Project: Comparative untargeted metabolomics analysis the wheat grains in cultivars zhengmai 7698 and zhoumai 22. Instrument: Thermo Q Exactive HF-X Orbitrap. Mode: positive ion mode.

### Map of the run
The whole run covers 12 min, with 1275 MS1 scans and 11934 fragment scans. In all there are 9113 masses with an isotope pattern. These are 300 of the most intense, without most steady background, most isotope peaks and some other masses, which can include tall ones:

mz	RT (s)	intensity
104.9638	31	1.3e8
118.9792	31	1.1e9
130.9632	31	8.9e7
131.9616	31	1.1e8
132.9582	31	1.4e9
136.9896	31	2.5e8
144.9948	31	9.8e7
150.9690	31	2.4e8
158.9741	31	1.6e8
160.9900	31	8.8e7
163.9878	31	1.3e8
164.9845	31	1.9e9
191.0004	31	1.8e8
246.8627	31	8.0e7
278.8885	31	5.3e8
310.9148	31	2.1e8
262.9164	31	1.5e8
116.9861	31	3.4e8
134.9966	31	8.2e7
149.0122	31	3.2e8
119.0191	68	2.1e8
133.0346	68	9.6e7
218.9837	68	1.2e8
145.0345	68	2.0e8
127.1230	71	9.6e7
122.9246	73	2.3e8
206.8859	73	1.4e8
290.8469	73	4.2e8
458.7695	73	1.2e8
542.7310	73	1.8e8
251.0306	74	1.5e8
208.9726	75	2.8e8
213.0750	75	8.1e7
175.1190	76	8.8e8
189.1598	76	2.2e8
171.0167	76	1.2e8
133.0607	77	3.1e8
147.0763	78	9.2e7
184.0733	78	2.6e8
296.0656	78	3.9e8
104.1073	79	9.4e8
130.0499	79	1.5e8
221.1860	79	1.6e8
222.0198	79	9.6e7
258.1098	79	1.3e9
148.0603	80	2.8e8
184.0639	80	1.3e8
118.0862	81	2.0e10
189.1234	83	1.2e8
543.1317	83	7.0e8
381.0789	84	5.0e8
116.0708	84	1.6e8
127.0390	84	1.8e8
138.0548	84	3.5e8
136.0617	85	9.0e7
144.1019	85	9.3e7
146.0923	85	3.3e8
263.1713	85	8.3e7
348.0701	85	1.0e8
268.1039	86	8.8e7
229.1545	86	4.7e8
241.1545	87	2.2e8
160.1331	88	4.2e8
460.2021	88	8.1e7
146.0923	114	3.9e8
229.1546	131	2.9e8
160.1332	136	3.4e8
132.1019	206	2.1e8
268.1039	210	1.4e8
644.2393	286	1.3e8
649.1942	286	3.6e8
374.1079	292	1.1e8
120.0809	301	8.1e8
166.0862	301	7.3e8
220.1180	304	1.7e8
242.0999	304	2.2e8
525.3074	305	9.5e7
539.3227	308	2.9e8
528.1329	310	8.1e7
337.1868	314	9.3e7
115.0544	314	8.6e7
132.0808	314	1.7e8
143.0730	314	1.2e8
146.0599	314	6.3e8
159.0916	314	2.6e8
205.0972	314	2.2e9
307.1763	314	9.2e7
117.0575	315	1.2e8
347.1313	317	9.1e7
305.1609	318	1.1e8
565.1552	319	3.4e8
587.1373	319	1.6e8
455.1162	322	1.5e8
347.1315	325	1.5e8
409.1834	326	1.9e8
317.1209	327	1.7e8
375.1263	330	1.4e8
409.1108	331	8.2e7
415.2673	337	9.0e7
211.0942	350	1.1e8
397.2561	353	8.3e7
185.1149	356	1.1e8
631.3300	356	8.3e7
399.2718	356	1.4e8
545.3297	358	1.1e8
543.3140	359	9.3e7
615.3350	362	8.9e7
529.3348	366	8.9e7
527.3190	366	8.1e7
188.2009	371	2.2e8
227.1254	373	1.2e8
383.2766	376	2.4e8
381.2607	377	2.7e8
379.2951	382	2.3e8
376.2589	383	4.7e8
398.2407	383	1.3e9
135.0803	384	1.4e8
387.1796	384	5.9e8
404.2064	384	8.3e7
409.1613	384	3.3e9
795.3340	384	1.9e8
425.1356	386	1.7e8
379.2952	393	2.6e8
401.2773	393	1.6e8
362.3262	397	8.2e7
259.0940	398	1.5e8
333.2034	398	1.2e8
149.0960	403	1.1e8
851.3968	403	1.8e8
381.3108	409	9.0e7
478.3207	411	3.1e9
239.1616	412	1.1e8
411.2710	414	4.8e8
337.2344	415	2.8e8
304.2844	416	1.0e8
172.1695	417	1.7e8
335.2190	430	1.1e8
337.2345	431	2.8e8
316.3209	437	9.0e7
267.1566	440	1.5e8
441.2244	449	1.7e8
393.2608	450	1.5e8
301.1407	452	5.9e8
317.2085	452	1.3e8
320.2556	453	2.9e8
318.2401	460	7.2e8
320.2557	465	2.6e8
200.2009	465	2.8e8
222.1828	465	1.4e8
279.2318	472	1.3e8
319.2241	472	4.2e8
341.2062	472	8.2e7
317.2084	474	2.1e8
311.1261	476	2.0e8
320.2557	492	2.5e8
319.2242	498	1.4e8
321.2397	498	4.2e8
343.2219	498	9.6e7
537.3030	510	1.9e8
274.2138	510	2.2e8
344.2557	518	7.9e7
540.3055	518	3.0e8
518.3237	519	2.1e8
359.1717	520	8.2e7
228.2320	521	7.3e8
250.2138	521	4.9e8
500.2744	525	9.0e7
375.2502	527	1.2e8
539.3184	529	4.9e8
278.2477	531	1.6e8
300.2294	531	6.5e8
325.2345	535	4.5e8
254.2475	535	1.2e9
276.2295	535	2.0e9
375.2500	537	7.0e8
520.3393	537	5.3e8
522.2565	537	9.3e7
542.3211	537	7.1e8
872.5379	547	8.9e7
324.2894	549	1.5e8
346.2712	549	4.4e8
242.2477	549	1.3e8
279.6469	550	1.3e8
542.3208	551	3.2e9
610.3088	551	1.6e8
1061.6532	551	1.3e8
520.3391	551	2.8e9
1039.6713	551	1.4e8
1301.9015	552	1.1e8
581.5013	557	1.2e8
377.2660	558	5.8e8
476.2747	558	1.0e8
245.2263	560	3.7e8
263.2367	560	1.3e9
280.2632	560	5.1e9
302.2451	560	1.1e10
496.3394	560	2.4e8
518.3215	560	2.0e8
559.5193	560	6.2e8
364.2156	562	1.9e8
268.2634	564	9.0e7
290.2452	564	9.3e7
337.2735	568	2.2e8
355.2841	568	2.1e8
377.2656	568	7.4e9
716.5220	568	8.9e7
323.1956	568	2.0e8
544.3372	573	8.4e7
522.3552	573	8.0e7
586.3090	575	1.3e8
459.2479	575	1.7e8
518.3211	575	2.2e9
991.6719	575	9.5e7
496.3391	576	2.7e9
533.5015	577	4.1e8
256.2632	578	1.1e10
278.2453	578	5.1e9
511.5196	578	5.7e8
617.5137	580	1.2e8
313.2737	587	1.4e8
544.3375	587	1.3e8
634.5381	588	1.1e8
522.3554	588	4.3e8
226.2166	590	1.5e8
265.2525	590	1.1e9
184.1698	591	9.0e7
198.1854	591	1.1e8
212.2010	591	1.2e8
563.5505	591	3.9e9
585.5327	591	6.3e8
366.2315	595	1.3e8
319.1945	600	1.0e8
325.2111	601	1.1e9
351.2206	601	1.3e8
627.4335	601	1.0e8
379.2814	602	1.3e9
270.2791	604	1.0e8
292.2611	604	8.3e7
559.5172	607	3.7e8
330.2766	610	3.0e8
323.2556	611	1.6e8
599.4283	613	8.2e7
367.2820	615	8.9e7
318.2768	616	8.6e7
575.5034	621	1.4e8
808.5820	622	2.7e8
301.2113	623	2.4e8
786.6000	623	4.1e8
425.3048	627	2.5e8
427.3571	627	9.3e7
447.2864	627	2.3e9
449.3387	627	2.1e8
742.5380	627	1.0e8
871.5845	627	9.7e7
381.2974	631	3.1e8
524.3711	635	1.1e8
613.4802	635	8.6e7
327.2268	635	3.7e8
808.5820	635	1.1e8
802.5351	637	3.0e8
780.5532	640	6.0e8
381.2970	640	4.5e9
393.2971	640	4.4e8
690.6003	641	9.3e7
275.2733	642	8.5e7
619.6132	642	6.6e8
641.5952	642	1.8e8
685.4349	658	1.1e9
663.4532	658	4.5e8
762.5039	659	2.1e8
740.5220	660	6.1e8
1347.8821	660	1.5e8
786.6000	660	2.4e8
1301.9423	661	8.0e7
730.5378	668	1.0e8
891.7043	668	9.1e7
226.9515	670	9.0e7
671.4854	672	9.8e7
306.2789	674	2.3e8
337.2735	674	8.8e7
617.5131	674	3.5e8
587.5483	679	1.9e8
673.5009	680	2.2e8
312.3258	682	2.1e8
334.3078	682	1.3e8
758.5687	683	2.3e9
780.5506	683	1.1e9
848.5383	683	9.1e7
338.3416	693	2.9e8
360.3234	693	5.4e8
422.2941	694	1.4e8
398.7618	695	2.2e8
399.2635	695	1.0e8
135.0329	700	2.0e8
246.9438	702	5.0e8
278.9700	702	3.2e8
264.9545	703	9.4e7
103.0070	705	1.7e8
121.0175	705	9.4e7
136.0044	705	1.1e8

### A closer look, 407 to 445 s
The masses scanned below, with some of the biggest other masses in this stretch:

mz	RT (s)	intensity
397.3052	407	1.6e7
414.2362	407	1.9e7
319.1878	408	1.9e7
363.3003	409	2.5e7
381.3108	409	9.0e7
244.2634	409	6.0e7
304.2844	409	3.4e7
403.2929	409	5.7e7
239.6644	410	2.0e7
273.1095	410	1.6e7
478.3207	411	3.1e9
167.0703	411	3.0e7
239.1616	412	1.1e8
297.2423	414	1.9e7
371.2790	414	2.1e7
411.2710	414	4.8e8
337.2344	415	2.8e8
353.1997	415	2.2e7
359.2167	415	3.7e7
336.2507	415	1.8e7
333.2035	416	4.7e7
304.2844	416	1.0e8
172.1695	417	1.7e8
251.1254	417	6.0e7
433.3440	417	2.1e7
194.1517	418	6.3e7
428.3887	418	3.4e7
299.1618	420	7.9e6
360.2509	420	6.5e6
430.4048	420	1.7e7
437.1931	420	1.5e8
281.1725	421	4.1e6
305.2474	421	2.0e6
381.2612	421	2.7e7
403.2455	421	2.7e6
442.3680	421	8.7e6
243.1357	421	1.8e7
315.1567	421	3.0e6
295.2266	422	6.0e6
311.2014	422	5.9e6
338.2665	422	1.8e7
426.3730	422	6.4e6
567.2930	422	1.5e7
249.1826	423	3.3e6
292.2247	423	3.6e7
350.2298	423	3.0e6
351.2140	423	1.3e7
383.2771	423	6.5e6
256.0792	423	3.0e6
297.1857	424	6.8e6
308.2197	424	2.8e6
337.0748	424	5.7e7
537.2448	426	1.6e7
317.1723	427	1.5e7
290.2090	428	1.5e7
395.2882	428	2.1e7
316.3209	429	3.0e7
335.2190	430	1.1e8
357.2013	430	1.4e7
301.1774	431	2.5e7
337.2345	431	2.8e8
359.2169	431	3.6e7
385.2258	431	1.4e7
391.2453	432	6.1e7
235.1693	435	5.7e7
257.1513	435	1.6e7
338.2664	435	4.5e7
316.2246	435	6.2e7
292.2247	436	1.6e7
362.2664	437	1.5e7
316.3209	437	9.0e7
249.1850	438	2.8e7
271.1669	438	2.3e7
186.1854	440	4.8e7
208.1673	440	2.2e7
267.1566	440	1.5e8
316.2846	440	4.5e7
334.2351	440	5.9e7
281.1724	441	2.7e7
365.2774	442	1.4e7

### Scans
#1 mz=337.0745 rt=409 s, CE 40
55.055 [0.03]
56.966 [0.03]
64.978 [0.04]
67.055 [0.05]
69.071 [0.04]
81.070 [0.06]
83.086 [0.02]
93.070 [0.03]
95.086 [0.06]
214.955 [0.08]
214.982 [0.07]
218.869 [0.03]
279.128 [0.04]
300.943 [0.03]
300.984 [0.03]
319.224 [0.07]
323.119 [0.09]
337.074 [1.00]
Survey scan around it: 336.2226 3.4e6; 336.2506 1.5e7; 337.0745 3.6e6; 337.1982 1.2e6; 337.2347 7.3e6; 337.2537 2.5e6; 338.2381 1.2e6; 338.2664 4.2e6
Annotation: Fragments with one fitting formula: 95.086 C7H11+, 93.070 C7H9+, 83.086 C6H11+, 81.070 C6H9+, 69.071 C5H9+, 67.055 C5H7+, 55.055 C4H7+. The spectrum may be mixed.

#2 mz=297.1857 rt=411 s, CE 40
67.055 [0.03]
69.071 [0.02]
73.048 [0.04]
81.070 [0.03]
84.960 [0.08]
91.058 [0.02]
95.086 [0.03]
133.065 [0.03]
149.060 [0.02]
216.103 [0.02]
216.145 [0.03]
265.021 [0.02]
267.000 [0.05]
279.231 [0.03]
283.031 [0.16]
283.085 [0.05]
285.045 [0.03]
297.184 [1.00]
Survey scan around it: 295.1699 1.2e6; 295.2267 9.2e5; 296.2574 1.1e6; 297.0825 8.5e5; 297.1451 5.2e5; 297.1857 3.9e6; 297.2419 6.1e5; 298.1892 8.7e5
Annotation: Fragments with one fitting formula: 95.086 C7H11+, 81.070 C6H9+, 69.071 C5H9+, 67.055 C5H7+.

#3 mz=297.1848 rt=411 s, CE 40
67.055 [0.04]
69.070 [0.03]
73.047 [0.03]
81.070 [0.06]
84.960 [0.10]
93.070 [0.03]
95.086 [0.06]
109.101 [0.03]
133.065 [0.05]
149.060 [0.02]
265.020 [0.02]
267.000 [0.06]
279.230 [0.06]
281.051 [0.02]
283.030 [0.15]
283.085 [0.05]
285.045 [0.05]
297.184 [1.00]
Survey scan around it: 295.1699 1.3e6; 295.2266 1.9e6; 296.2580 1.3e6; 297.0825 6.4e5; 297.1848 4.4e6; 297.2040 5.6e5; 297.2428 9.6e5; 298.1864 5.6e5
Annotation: Likely magnesium adduct ion: MgC14H29N2OS+. A better scan would help confirm this.

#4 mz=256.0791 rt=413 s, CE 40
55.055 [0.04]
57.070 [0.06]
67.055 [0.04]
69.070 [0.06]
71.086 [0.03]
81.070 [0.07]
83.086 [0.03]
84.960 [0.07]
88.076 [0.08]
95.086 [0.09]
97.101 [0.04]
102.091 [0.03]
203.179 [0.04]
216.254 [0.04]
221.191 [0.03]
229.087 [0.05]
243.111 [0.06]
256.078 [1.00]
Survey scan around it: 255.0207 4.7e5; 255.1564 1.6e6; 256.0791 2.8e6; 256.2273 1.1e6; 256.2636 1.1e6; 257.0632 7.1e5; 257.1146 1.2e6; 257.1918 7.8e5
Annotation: Fragments with one fitting formula: 88.076 C4H10NO+, 71.086 C5H11+, 69.070 C5H9+, 67.055 C5H7+, 57.070 C4H9+, 55.055 C4H7+.

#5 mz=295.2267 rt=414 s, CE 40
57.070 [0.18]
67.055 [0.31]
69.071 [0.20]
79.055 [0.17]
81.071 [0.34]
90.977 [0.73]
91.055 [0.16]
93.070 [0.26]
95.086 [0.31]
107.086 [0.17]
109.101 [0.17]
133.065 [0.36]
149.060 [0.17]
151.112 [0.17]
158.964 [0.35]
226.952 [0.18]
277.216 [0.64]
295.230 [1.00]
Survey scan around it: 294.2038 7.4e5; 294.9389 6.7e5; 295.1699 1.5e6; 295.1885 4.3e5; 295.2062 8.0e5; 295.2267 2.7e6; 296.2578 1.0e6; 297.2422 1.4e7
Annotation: Losses from the precursor: H2O to 277.216. Fragments with one fitting formula: 109.101 C8H13+, 107.086 C8H11+, 95.086 C7H11+, 93.070 C7H9+, 91.055 C7H7+, 81.071 C6H9+, 69.071 C5H9+, 67.055 C5H7+, 57.070 C4H9+. Possible markers: 91.055 (benzyl or tropylium). The spectrum may be mixed.

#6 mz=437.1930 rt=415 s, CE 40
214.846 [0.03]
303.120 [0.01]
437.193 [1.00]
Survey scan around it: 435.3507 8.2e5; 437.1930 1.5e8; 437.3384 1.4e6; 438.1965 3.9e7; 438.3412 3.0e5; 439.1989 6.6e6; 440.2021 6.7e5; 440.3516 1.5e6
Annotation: The ion is C24H30NaO6+. A better scan would help confirm this.

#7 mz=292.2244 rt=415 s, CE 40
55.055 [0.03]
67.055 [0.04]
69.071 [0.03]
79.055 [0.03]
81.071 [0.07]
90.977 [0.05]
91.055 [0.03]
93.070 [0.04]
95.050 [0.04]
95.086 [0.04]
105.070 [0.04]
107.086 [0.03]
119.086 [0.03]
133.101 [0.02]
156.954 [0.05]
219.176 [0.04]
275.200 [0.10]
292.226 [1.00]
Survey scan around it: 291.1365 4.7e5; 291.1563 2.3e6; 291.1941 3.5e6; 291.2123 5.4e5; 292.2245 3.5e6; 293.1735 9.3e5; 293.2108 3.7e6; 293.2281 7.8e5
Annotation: Ion formula probably C16H31NNaO2+. Another ion of the same compound would help confirm this.
Peak formulas, by exact mass:
- 55.055 = C4H7+
- 67.055 = C5H7+
- 69.071 = C5H9+
- 79.055 = C6H7+
- 81.071 = C6H9+
- 91.055 = C7H7+
- 93.070 = C7H9+
- 95.050 = C6H7O+
- 95.086 = C7H11+ loss of C9H20NNaO2
- 105.070 = C8H9+
- 107.086 = C8H11+
- 119.086 = C9H11+
- 133.101 = C10H13+
- 275.200 = C16H28NaO2+ loss of NH3
- 292.226 = C16H31NNaO2+ precursor

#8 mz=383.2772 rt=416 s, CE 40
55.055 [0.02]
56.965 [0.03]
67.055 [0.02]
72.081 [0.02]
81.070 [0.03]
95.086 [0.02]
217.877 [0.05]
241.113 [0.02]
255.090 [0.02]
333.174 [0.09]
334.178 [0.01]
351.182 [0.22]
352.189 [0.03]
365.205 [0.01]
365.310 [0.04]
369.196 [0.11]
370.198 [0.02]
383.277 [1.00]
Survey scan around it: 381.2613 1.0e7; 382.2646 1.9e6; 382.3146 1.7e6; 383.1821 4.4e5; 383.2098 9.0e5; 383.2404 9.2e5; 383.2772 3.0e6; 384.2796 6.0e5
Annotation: Fragments with one fitting formula: 95.086 C7H11+, 81.070 C6H9+, 72.081 C4H10N+, 67.055 C5H7+, 55.055 C4H7+.

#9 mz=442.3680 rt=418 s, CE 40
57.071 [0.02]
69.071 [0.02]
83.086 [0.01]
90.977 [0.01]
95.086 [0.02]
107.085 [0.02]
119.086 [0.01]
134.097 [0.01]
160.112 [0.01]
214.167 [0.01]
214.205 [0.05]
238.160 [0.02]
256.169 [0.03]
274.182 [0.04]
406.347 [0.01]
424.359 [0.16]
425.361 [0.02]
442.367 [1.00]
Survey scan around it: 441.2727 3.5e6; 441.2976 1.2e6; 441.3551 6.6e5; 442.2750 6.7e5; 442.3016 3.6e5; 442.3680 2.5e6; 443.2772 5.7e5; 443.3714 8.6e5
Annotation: Ion formula probably C29H48NO2+.
Peak formulas, by exact mass:
- 57.071 = C4H9+
- 69.071 = C5H9+
- 83.086 = C6H11+
- 95.086 = C7H11+
- 107.085 = C8H11+
- 119.086 = C9H11+
- 134.097 = C9H12N+
- 160.112 = C11H14N+
- 238.160 = C17H20N+
- 256.169 = C17H22NO+ loss of C12H26O
- 274.182 = C17H24NO2+ loss of C12H24
- 406.347 = C29H44N+ loss of 2 H2O
- 424.359 = C29H46NO+ loss of H2O
- 442.367 = C29H48NO2+ precursor

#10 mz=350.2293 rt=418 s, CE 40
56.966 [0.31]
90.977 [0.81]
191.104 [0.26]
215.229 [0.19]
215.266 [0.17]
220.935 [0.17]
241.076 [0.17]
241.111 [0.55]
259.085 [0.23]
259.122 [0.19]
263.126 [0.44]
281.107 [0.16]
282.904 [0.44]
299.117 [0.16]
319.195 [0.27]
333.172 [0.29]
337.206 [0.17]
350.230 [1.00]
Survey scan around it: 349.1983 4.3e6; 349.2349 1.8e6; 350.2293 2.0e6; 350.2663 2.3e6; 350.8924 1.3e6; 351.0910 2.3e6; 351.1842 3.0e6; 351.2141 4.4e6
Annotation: Ion formula probably C18H33NNaO4+. Another ion of the same compound would help confirm this. The spectrum may be mixed.

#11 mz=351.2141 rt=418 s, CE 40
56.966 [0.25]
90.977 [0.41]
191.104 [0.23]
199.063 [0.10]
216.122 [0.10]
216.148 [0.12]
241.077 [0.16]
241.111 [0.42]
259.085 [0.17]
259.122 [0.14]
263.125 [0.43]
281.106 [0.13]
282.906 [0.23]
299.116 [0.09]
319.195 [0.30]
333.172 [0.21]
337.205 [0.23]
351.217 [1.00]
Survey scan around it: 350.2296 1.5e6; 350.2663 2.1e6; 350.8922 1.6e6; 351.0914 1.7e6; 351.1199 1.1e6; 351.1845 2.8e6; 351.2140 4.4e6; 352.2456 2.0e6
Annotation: Ion formula probably C18H32NaO5+. Another ion of the same compound would help confirm this. The spectrum may be mixed.

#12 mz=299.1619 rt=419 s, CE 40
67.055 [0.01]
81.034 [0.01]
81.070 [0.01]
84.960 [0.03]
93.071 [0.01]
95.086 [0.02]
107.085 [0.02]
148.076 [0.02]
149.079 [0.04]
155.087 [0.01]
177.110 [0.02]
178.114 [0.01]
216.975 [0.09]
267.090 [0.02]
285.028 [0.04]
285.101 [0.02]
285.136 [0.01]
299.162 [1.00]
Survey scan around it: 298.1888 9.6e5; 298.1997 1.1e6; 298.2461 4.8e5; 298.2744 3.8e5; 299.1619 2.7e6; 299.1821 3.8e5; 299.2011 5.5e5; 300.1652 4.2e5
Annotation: The ion is C17H24NaO3+. Another ion of the same compound would help confirm this.

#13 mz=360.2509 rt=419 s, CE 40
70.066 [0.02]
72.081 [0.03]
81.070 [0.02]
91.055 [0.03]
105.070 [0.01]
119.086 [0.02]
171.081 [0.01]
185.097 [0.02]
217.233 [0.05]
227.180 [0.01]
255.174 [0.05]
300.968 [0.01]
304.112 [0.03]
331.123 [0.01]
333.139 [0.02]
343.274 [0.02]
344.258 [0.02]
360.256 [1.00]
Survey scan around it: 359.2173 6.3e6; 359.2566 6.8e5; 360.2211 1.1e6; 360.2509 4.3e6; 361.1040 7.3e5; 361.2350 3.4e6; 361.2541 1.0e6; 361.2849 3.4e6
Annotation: Fragments with one fitting formula: 119.086 C9H11+, 105.070 C8H9+, 91.055 C7H7+, 81.070 C6H9+, 72.081 C4H10N+, 70.066 C4H8N+. Possible markers: 91.055 (benzyl or tropylium), 70.066 (proline immonium).

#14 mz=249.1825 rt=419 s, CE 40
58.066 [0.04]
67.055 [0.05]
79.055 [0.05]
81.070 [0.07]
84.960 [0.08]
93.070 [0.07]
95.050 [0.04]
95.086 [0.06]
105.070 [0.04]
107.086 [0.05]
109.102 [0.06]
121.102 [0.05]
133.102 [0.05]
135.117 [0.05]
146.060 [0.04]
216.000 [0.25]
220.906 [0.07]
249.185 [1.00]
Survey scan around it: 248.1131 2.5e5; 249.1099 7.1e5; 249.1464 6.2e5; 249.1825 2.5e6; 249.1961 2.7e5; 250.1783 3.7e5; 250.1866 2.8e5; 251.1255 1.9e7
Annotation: Ion formula probably C16H25O2+.
Peak formulas, by exact mass:
- 67.055 = C5H7+ loss of C11H18O2
- 79.055 = C6H7+ loss of C10H18O2
- 81.070 = C6H9+ loss of C10H16O2
- 93.070 = C7H9+ loss of C9H16O2
- 95.050 = C6H7O+ loss of C10H18O
- 95.086 = C7H11+ loss of C9H14O2
- 105.070 = C8H9+ loss of C8H16O2
- 107.086 = C8H11+ loss of C8H14O2
- 109.102 = C8H13+ loss of C8H12O2
- 121.102 = C9H13+ loss of C7H12O2
- 133.102 = C10H13+ loss of C6H12O2
- 135.117 = C10H15+ loss of C6H10O2
- 249.185 = C16H25O2+ precursor

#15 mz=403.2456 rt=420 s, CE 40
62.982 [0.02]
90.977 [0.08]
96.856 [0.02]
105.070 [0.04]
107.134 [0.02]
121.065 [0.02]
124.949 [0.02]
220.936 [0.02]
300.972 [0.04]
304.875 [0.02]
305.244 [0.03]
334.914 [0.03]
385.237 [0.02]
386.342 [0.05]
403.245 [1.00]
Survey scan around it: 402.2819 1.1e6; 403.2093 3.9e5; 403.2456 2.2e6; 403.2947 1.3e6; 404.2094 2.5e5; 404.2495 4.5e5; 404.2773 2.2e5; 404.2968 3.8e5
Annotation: Ion formula probably C22H36NaO5+.

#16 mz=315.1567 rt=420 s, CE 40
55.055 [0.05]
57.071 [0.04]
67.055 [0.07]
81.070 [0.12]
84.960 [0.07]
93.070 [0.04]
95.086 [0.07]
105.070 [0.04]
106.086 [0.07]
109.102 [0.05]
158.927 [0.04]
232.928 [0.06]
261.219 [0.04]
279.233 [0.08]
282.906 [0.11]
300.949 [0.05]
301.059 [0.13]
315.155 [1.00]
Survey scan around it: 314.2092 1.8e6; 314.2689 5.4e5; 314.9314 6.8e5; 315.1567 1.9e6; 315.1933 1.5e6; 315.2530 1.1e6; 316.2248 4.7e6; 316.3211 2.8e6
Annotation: Fragments with one fitting formula: 109.102 C8H13+, 106.086 C4H12NO2+, 105.070 C8H9+, 95.086 C7H11+, 93.070 C7H9+, 81.070 C6H9+, 67.055 C5H7+, 57.071 C4H9+. The spectrum may be mixed.

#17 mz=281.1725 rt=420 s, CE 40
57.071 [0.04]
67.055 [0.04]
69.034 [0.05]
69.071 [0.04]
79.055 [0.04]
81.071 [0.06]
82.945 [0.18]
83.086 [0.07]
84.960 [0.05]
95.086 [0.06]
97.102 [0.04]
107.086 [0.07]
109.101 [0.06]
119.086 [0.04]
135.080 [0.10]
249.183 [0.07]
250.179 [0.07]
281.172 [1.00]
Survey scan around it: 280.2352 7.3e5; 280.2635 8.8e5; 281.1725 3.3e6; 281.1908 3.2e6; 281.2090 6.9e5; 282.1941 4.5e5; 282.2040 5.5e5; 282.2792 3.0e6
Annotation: Ion formula probably C14H26NaO4+. The call may need more than this one scan. The spectrum may be mixed.
Peak formulas, by exact mass:
- 57.071 = C4H9+
- 67.055 = C5H7+
- 69.034 = C4H5O+
- 69.071 = C5H9+
- 79.055 = C6H7+
- 81.071 = C6H9+
- 83.086 = C6H11+ loss of C8H15NaO4
- 95.086 = C7H11+ loss of C7H15NaO4
- 97.102 = C7H13+ loss of C7H13NaO4
- 107.086 = C8H11+
- 109.101 = C8H13+ loss of C6H13NaO4
- 119.086 = C9H11+
- 135.080 = C9H11O+
- 281.172 = C14H26NaO4+ precursor

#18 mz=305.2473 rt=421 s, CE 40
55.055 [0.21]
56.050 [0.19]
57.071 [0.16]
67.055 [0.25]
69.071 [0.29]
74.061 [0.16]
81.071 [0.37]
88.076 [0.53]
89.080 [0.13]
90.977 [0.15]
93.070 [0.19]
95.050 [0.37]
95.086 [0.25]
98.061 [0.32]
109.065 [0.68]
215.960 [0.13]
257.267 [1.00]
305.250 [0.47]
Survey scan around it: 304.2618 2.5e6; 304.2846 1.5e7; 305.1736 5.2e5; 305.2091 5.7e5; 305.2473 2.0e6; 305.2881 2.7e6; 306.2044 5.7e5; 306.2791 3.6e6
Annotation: The ion is C20H33O2+. The spectrum may be mixed.
Peak formulas, by exact mass:
- 55.055 = C4H7+
- 57.071 = C4H9+
- 67.055 = C5H7+
- 69.071 = C5H9+
- 81.071 = C6H9+
- 93.070 = C7H9+
- 95.050 = C6H7O+
- 95.086 = C7H11+
- 109.065 = C7H9O+ loss of C13H24O
- 305.250 = C20H33O2+ precursor

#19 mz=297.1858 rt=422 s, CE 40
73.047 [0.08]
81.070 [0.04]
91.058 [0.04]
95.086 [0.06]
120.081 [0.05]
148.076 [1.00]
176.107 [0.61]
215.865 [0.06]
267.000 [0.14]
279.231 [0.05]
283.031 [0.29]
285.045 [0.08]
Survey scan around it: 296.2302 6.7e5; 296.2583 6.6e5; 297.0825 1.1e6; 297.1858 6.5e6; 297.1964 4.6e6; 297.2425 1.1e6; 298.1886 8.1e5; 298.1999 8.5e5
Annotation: Likely magnesium adduct ion: MgC14H29N2OS+. A better scan would help confirm this. The spectrum may be mixed.

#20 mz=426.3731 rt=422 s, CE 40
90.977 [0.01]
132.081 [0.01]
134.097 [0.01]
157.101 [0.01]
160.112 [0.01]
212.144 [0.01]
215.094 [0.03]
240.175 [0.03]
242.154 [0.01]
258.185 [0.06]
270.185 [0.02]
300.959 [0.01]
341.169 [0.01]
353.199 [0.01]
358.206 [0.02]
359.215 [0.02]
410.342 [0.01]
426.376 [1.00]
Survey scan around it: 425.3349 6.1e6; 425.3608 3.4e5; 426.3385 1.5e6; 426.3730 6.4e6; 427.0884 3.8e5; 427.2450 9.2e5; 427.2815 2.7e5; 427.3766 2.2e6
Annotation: Ion formula probably C29H48NO+.
Ranked candidates for C29H47NO [M+H]+:
- C=C(CCC(C)C1CCN=C2C3=C(CCC21C)C1(C)CCC(O)C(C)C1CC3)C(C)C (0.07)
- C=C(CCCC(C)C1CCN=C2C3=C(CCC21C)C1(C)CCC(O)CC1CC3)C(C)C (in silico) (0.07)
- something else (0.86)
Peak formulas, by exact mass:
- 132.081 = C9H10N+
- 134.097 = C9H12N+
- 157.101 = C12H13+
- 160.112 = C11H14N+
- 212.144 = C15H18N+
- 240.175 = C17H22N+ loss of C12H26O
- 242.154 = C16H20NO+ loss of C13H28
- 258.185 = C17H24NO+ loss of C12H24
- 270.185 = C18H24NO+ loss of C11H24
- 410.342 = C28H44NO+ loss of CH4
- 426.376 = C29H48NO+ precursor

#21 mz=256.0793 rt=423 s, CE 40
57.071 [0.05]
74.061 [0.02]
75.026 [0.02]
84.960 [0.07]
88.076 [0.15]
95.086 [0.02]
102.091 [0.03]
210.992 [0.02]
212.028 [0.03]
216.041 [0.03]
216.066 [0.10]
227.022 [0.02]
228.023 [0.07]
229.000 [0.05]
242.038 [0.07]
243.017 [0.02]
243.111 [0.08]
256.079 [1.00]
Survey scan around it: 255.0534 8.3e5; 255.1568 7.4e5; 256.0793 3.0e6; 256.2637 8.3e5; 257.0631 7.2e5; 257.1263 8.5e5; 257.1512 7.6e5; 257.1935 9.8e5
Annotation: Fragments with one fitting formula: 102.091 C5H12NO+, 88.076 C4H10NO+, 74.061 C3H8NO+, 57.071 C4H9+.

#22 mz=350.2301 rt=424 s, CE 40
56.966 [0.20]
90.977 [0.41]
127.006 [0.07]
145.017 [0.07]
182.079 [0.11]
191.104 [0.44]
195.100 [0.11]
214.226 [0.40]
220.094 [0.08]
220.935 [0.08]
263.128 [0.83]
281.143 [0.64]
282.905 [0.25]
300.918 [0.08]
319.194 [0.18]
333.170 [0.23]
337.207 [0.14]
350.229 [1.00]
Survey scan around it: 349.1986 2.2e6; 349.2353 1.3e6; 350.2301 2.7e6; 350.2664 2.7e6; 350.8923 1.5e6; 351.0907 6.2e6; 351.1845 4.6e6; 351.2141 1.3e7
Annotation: Not annotated. The spectrum may be mixed.

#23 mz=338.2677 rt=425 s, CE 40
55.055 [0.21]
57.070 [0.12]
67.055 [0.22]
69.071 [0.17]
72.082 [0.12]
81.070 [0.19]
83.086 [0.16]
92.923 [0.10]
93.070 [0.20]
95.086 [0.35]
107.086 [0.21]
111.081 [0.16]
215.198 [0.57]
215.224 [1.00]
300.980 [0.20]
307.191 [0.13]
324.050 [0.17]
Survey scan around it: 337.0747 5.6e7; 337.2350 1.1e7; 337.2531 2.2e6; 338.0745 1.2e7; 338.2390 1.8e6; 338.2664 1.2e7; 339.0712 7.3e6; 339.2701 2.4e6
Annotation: Ion formula probably C20H36NO3+. A better scan would help confirm this. The spectrum may be mixed.
Peak formulas, by exact mass:
- 55.055 = C4H7+
- 57.070 = C4H9+
- 67.055 = C5H7+
- 69.071 = C5H9+
- 72.082 = C4H10N+
- 81.070 = C6H9+
- 83.086 = C6H11+
- 93.070 = C7H9+
- 95.086 = C7H11+
- 107.086 = C8H11+
- 111.081 = C7H11O+

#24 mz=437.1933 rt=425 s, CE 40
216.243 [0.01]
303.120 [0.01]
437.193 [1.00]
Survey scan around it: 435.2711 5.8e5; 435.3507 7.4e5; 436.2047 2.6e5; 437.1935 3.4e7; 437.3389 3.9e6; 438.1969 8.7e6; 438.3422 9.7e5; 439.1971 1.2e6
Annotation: Ion formula probably C24H30NaO6+. A better scan would help confirm this.

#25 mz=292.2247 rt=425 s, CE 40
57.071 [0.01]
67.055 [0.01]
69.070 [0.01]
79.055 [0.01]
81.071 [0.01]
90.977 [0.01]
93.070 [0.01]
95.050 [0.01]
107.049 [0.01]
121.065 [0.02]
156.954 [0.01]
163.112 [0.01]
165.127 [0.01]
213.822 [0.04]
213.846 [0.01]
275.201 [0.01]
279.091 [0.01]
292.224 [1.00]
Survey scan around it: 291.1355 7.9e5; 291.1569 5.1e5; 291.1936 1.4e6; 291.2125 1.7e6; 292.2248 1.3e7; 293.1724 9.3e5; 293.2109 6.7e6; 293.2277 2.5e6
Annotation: The ion is C16H31NNaO2+. Another ion of the same compound would help confirm this.
Peak formulas, by exact mass:
- 57.071 = C4H9+
- 67.055 = C5H7+
- 69.070 = C5H9+
- 79.055 = C6H7+
- 81.071 = C6H9+
- 93.070 = C7H9+
- 95.050 = C6H7O+
- 107.049 = C7H7O+
- 121.065 = C8H9O+
- 165.127 = C11H17O+
- 292.224 = C16H31NNaO2+ precursor

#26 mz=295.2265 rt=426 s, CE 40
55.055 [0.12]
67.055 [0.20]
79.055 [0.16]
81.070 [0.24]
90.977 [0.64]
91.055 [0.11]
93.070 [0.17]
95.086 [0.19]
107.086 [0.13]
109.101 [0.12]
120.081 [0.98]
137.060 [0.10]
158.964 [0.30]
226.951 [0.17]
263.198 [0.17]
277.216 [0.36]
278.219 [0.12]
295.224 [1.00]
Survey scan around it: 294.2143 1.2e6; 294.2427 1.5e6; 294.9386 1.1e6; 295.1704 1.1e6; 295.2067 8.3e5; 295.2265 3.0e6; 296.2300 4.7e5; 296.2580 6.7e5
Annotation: Losses from the precursor: H2O to 277.216. Fragments with one fitting formula: 109.101 C8H13+, 107.086 C8H11+, 95.086 C7H11+, 93.070 C7H9+, 91.055 C7H7+, 81.070 C6H9+, 79.055 C6H7+, 67.055 C5H7+, 55.055 C4H7+. The spectrum may be mixed.

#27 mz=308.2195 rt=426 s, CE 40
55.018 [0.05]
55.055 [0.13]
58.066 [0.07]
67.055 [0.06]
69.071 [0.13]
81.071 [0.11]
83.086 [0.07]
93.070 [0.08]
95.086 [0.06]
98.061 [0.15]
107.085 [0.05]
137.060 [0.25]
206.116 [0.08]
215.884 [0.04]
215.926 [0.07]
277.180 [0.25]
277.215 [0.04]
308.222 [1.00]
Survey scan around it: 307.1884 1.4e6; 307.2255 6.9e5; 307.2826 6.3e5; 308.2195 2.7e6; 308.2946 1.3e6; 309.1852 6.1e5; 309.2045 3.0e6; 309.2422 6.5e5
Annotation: Fragments with one fitting formula: 107.085 C8H11+, 98.061 C5H8NO+, 95.086 C7H11+, 93.070 C7H9+, 83.086 C6H11+, 81.071 C6H9+, 69.071 C5H9+, 67.055 C5H7+, 58.066 C3H8N+, 55.055 C4H7+, 55.018 C3H3O+.

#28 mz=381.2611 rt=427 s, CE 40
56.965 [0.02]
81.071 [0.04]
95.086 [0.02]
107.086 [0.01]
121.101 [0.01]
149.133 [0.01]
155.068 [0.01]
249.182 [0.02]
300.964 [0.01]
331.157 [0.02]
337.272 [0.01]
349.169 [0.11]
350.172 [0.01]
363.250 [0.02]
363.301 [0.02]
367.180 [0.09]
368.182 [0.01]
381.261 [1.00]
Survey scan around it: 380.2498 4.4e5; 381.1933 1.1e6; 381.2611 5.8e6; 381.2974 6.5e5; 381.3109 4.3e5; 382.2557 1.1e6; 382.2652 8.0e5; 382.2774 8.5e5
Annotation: The ion is C20H38NaO5+. A better scan would help confirm this.

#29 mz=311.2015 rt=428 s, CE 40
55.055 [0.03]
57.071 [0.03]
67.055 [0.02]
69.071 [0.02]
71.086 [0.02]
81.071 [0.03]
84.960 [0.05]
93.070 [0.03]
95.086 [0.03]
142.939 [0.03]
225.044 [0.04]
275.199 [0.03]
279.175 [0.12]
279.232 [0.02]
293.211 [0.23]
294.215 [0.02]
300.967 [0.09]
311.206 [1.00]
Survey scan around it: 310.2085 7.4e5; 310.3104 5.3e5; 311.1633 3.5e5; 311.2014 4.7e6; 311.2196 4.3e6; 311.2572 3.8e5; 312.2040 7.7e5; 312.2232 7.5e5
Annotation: Losses from the precursor: CH4O to 279.175. Fragments with one fitting formula: 95.086 C7H11+, 93.070 C7H9+, 81.071 C6H9+, 71.086 C5H11+, 69.071 C5H9+, 57.071 C4H9+, 55.055 C4H7+. The spectrum may be mixed.

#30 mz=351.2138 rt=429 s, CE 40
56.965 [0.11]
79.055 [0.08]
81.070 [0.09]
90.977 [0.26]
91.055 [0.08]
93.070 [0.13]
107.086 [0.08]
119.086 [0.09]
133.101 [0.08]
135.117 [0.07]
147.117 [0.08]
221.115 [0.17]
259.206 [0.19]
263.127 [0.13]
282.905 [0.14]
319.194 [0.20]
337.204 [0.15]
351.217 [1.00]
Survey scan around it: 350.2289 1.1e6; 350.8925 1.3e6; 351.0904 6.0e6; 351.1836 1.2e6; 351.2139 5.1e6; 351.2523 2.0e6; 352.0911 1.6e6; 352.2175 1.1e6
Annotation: Ion formula probably C18H32NaO5+. The spectrum may be mixed.
Peak formulas, by exact mass:
- 79.055 = C6H7+
- 81.070 = C6H9+
- 91.055 = C7H7+
- 93.070 = C7H9+
- 107.086 = C8H11+
- 119.086 = C9H11+
- 133.101 = C10H13+
- 135.117 = C10H15+
- 147.117 = C11H15+
- 221.115 = C11H18NaO3+ loss of C7H14O2
- 259.206 = C18H27O+
- 263.127 = C13H20NaO4+ loss of C5H12O
- 351.217 = C18H32NaO5+ precursor

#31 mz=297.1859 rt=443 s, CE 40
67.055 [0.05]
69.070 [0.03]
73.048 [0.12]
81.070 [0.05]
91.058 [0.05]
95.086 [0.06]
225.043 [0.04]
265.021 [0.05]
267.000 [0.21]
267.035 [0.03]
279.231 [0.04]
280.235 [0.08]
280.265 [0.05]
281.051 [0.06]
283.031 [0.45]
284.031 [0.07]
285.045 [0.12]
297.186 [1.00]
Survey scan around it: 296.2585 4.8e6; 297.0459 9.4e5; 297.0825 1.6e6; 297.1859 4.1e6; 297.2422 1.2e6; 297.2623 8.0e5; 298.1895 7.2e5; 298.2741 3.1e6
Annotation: Fragments with one fitting formula: 95.086 C7H11+, 81.070 C6H9+, 69.070 C5H9+, 67.055 C5H7+. The spectrum may be mixed.

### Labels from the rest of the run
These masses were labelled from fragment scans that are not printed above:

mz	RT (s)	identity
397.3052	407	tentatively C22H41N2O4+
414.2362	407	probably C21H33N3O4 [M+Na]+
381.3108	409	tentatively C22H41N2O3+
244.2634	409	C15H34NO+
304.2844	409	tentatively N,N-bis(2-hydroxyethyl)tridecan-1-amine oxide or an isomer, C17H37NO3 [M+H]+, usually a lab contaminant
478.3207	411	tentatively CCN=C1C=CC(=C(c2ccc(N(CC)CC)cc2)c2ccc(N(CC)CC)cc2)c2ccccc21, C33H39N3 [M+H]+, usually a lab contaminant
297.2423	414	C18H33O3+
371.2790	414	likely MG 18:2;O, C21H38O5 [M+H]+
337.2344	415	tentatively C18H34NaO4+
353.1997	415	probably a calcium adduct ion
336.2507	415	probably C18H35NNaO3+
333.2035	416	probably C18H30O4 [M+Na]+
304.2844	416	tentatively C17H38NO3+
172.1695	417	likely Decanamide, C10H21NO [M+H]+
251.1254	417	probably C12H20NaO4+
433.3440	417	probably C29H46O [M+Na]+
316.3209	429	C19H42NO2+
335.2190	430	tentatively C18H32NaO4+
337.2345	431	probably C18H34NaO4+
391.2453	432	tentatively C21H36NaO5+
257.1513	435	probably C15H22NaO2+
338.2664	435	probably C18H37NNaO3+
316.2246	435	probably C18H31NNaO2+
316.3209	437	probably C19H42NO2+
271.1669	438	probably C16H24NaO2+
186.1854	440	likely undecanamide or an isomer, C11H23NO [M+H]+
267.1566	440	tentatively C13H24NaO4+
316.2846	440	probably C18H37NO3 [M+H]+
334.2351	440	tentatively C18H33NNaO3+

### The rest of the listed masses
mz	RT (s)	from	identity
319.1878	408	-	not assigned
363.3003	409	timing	probably [M+H-H2O]+ of the molecule that gives 381.3108 (tentatively C22H40N2O3)
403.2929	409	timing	probably [M+Na]+ of the molecule that gives 381.3108 (tentatively C22H40N2O3)
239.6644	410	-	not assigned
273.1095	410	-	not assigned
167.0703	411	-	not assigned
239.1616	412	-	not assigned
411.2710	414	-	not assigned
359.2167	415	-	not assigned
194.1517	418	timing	probably [M+Na]+ of the molecule that gives 172.1695 (likely Decanamide)
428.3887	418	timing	probably [M+NH4]+ of the molecule that gives 433.3440 (C29H46O)
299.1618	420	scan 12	probably C17H24NaO3+
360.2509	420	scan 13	not assigned
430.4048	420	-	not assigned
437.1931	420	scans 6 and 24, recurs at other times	probably C24H30NaO6+ (perhaps background, or a peak's tail)
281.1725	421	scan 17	tentatively C14H26NaO4+ (the spectrum may be mixed)
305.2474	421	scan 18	C20H33O2+ (the spectrum may be mixed)
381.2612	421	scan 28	probably C20H38NaO5+
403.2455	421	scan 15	tentatively C22H36NaO5+
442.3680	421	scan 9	tentatively C29H48NO2+
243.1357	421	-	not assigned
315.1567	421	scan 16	not assigned
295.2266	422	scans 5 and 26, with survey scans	probably an isotope peak of 292.2247
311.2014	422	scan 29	not assigned
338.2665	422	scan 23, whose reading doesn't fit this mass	not assigned
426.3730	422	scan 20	tentatively C29H48NO+
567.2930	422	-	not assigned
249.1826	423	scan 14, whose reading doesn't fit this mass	not assigned
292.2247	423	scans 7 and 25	tentatively C16H31NNaO2+
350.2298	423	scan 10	tentatively C18H33NNaO4+ (the spectrum may be mixed)
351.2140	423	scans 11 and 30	tentatively C18H32NaO5+ (the spectrum may be mixed)
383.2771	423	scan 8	not assigned
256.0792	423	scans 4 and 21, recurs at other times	not assigned (perhaps background, or a peak's tail)
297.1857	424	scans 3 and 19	probably a magnesium adduct ion
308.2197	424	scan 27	not assigned
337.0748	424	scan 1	not assigned
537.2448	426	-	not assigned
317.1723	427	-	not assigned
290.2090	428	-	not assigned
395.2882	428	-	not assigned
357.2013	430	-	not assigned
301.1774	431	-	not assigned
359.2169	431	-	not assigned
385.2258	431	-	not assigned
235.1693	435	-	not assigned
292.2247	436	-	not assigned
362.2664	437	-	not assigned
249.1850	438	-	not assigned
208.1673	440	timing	probably [M+Na]+ of the molecule that gives 186.1854 (likely undecanamide or an isomer)
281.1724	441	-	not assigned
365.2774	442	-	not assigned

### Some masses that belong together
- At 409 s, 3 masses probably come from one molecule, C22H40N2O3: 381.3108 [M+H]+, 403.2929 [M+Na]+ and 363.3003 [M+H-H2O]+.
- At 417 s, 2 masses probably come from one molecule, likely Decanamide (C10H21NO): 172.1695 [M+H]+ and 194.1517 [M+Na]+.
- At 417 s, 2 masses probably come from one molecule, C29H46O: 433.3440 [M+Na]+ and 428.3887 [M+NH4]+.
- At 440 s, 2 masses probably come from one molecule, likely undecanamide or an isomer (C11H23NO): 186.1854 [M+H]+ and 208.1673 [M+Na]+.